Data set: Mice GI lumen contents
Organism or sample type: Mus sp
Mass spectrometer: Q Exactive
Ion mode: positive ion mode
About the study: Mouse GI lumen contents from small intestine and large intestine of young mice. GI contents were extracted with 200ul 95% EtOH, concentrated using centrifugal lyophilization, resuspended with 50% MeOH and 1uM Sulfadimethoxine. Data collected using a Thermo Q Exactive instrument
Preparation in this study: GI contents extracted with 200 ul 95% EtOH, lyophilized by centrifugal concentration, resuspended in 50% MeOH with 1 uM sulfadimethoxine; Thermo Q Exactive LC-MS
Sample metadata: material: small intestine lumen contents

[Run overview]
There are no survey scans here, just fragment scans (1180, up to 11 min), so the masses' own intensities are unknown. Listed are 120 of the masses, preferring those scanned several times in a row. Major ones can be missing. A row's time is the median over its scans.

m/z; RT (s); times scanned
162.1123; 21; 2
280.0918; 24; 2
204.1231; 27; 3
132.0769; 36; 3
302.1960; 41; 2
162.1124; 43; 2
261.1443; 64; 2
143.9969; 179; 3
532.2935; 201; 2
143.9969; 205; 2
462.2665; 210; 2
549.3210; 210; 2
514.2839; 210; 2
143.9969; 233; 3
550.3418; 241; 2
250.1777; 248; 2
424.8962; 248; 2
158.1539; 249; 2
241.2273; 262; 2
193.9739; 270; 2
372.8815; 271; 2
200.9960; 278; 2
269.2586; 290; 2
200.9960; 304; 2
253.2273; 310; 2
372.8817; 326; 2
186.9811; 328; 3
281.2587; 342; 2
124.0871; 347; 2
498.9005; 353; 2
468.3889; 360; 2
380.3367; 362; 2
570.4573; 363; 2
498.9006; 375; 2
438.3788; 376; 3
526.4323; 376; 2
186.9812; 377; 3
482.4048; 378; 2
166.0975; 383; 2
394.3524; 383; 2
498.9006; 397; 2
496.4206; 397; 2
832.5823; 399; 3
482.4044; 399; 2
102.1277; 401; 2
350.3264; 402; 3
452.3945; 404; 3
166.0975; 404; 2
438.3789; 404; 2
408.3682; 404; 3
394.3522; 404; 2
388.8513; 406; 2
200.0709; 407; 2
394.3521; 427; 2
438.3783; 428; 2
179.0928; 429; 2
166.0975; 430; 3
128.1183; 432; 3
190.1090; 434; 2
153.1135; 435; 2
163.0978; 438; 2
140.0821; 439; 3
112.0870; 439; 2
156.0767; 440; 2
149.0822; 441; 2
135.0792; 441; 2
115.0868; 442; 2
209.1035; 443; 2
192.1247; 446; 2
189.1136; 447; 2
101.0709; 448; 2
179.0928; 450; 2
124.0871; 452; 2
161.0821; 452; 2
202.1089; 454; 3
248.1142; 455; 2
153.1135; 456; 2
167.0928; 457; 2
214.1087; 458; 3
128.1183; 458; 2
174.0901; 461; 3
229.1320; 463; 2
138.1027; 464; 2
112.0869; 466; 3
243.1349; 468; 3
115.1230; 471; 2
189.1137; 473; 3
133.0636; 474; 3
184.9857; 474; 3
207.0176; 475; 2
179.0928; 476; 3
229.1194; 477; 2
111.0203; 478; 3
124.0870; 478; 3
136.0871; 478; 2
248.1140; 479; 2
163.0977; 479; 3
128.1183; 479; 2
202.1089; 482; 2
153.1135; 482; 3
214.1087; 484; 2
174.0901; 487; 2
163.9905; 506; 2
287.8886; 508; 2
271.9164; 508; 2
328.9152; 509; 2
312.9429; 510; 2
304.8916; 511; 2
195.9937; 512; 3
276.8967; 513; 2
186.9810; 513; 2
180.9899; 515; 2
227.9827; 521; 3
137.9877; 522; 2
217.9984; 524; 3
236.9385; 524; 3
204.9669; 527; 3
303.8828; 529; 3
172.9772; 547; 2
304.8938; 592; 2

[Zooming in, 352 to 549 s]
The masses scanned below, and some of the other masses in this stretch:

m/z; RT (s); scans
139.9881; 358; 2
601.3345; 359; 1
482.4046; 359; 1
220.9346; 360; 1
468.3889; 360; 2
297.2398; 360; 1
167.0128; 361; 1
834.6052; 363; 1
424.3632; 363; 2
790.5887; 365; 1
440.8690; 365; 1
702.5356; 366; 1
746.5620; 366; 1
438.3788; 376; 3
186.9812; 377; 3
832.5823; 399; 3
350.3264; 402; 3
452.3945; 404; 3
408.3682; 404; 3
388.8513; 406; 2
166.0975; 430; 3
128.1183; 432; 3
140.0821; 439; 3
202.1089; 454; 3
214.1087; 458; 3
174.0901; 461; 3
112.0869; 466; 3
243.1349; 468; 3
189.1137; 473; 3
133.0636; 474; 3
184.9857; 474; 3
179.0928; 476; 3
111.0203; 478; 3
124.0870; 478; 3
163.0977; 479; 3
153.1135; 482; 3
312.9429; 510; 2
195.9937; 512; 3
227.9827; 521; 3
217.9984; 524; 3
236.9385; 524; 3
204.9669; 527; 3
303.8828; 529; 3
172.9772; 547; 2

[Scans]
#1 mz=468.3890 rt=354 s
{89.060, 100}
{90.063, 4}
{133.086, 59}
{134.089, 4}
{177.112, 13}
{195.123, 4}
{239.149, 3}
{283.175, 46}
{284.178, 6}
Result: Likely formula C24H50O7 ([M+NH4]+, ion C24H54NO7+). Likely class: Organooxygen compounds.
Candidates for C24H50O7 [M+NH4]+, with the chance of each: Hexaethylene glycol monododecyl ether, CCCCCCCCCCCCOCCOCCOCCOCCOCCOCCO 38%; CCCCCCCCCCC(C)OCCOCCOCCOCCOCCOCCO (in silico) 5%; something else 57%
Peak formulas, by exact mass: 283.175: C12H27O7+

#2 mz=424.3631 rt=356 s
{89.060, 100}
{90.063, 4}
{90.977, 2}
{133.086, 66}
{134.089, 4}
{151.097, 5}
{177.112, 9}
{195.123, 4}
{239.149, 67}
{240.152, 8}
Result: [M+NH4]+ of C22H46O6; probably Laureth-5, CCCCCCCCCCCCOCCOCCOCCOCCOCCO or a near isomer. Likely class: Organooxygen compounds.
Candidates for C22H46O6 [M+NH4]+, with the chance of each: Laureth-5, CCCCCCCCCCCCOCCOCCOCCOCCOCCO 49%; CCCCCCCCCCC(C)OCCOCCOCCOCCOCCO 17%; CCCCCCCCCC(CC)OCCOCCOCCOCCOCCO 9%; CCCCCCCC(CCCC)OCCOCCOCCOCCOCCO 4%; something else 21%
Peak formulas, by exact mass: 239.149: C10H23O6+; 195.123: C8H19O5+; 151.097: C6H15O4+

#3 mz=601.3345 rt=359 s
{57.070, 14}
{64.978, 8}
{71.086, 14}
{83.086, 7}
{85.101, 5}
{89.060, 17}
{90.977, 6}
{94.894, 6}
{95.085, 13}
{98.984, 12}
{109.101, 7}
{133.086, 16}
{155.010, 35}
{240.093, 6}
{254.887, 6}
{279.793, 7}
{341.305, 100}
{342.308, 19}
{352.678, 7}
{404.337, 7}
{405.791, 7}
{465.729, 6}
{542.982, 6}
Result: Probably LPI 18:0, C27H53O12P, as [M+H]+.
Peak formulas, by exact mass: 341.305: C21H41O3+; 155.010: C3H8O5P+; 133.086: C6H13O3+; 109.101: C8H13+; 98.984: H4O4P+; 95.085: C7H11+; 89.060: C4H9O2+; 85.101: C6H13+; 83.086: C6H11+; 71.086: C5H11+; 57.070: C4H9+

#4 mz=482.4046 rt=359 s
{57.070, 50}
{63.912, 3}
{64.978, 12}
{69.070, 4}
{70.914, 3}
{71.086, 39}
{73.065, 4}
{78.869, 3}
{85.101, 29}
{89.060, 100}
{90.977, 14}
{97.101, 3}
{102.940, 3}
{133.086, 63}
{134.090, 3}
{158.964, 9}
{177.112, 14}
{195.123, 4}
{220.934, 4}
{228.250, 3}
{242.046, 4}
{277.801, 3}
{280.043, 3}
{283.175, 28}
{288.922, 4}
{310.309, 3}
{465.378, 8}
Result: Likely formula C25H52O7 ([M+NH4]+, ion C25H56NO7+). Likely class: Organooxygen compounds.
Peak formulas, by exact mass: 465.378: C25H53O7+; 283.175: C12H27O7+; 195.123: C8H19O5+; 85.101: C6H13+; 73.065: C4H9O+; 71.086: C5H11+; 57.070: C4H9+

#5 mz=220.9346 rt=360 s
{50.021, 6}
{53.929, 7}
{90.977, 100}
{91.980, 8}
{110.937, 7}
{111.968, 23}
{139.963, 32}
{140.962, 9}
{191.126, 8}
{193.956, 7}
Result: Reads as inorganic or metal-containing ion.

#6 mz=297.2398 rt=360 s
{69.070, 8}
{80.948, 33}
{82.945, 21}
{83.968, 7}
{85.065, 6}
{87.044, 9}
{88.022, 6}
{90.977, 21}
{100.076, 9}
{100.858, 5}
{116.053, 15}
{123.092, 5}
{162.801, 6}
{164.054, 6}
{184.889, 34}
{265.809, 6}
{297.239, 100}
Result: Ion formula C16H34NaO3+; adduct and structure open. Another ion of the same compound would help confirm this. Much of the strong signal is not assigned to this ion.

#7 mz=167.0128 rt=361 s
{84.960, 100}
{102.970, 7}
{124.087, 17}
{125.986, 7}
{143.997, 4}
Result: Probably not a sample metabolite as such: calcium adduct ion, CaC5H7N2O2+.

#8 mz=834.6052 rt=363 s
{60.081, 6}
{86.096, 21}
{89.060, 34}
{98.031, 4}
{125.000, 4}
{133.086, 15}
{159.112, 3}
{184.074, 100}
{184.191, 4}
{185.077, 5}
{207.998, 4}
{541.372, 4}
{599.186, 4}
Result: Low-mass fragments fit 133.086 C6H13O3+, 89.060 C4H9O2+, 86.096 C5H12N+, 60.081 C3H10N+. Commonly read as 89.060 (polyethylene glycol unit), though other structures fit.

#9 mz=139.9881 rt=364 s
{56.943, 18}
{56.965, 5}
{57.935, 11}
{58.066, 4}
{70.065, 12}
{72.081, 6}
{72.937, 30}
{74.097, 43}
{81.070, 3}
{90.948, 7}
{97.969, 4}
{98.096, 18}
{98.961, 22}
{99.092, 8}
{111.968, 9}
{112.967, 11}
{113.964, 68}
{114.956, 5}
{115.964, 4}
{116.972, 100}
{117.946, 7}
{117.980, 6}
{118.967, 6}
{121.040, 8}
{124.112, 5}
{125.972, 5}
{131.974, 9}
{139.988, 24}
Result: Reads as inorganic or metal-containing ion.

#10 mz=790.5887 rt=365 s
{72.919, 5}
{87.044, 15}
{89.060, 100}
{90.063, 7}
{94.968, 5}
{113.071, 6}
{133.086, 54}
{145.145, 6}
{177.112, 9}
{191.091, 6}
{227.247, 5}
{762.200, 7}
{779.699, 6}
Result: Tentative composition C39H84NO14+.
Candidates for C39H80O14 [M+NH4]+, with the chance of each: CCCCCCCCCCCCCOCCOCCOCCOCCOCCOCCOCCOCCOCCOCCOCCOCCOCCO 47%; something else 53%
Peak formulas, by exact mass: 191.091: C8H15O5+; 177.112: C8H17O4+; 133.086: C6H13O3+; 89.060: C4H9O2+; 87.044: C4H7O2+

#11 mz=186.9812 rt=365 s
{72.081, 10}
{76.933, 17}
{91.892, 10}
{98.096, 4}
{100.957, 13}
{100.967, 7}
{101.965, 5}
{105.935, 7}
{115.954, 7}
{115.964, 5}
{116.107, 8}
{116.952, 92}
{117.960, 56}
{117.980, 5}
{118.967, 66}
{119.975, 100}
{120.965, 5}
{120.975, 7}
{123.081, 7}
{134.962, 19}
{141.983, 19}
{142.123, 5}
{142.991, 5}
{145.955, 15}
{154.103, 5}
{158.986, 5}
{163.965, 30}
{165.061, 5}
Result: Reads as inorganic or metal-containing ion.

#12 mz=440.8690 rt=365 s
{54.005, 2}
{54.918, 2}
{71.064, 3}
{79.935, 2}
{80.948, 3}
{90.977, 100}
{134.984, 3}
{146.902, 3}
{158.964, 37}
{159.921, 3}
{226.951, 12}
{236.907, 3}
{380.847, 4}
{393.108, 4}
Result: Reads as inorganic or metal-containing ion.

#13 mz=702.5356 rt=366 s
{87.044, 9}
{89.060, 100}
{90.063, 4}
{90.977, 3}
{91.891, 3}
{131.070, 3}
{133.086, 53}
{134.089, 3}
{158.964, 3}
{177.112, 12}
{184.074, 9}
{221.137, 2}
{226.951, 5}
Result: Tentative composition C35H76NO12+.
Candidates for C35H72O12 [M+NH4]+, with the chance of each: CCCCCCCCCCCCCOCCOCCOCCOCCOCCOCCOCCOCCOCCOCCOCCO 41%; something else 59%
Peak formulas, by exact mass: 177.112: C8H17O4+; 133.086: C6H13O3+; 89.060: C4H9O2+; 87.044: C4H7O2+

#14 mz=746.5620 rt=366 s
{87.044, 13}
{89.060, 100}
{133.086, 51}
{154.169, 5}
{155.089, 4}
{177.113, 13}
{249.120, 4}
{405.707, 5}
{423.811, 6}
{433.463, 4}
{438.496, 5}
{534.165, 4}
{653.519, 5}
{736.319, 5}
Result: Likely formula C37H76O13 ([M+NH4]+, ion C37H80NO13+). Likely class: Organooxygen compounds.
Candidates for C37H76O13 [M+NH4]+, with the chance of each: CCCCCCCCCCCCCOCCOCCOCCOCCOCCOCCOCCOCCOCCOCCOCCOCCO 46%; CC(C)CCCCCCCCCCOCCOCCOCCOCCOCCOCCOCCOCCOCCOCCOCCOCCO 4%; something else 50%
Peak formulas, by exact mass: 653.519: C35H73O10+; 177.113: C8H17O4+; 133.086: C6H13O3+; 89.060: C4H9O2+; 87.044: C4H7O2+

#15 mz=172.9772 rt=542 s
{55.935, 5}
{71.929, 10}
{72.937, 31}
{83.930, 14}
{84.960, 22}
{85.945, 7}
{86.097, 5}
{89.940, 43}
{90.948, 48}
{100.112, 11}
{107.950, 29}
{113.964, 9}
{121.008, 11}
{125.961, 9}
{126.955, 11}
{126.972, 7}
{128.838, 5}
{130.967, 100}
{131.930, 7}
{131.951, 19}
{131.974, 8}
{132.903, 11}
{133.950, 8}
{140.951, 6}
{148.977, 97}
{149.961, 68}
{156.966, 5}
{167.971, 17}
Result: Reads as inorganic or metal-containing ion.

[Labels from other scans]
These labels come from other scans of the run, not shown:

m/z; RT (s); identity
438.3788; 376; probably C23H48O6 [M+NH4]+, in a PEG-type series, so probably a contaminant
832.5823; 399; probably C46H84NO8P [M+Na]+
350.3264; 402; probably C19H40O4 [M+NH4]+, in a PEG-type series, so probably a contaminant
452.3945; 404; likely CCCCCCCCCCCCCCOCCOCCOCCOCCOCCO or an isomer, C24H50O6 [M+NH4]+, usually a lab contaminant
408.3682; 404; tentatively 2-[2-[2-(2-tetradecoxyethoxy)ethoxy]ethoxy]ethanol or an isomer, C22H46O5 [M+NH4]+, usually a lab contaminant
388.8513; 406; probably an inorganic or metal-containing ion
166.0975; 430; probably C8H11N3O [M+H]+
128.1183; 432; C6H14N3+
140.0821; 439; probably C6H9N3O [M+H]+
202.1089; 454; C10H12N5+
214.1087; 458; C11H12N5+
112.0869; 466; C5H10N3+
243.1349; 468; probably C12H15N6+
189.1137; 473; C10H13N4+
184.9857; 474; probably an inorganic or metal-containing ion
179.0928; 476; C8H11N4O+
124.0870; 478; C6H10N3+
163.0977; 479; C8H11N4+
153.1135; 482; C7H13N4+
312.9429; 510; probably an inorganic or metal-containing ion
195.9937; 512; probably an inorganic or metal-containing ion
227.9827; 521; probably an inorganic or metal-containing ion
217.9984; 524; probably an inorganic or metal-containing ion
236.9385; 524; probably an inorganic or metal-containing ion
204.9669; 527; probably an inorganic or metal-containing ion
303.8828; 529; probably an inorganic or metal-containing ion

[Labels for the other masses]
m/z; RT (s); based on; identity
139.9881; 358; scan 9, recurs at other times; probably an inorganic or metal-containing ion (perhaps background, or a peak's tail)
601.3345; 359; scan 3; likely LPI 18:0, C27H53O12P [M+H]+
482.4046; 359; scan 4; probably C25H52O7 [M+NH4]+, in a PEG-type series, so probably a contaminant
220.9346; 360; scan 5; probably an inorganic or metal-containing ion
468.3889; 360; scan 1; probably C24H50O7 [M+NH4]+, in a PEG-type series, so probably a contaminant
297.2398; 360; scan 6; probably C16H34NaO3+ (the spectrum may be mixed)
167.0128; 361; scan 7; probably a calcium adduct ion
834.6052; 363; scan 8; unassigned
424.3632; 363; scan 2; likely Laureth-5 or an isomer, C22H46O6 [M+NH4]+, usually a lab contaminant
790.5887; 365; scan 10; tentatively C39H84NO14+
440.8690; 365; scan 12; probably an inorganic or metal-containing ion
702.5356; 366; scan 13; tentatively C35H76NO12+
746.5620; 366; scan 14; probably C37H76O13 [M+NH4]+
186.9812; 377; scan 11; probably an inorganic or metal-containing ion
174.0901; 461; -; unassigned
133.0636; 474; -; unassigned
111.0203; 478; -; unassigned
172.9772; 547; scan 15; probably an inorganic or metal-containing ion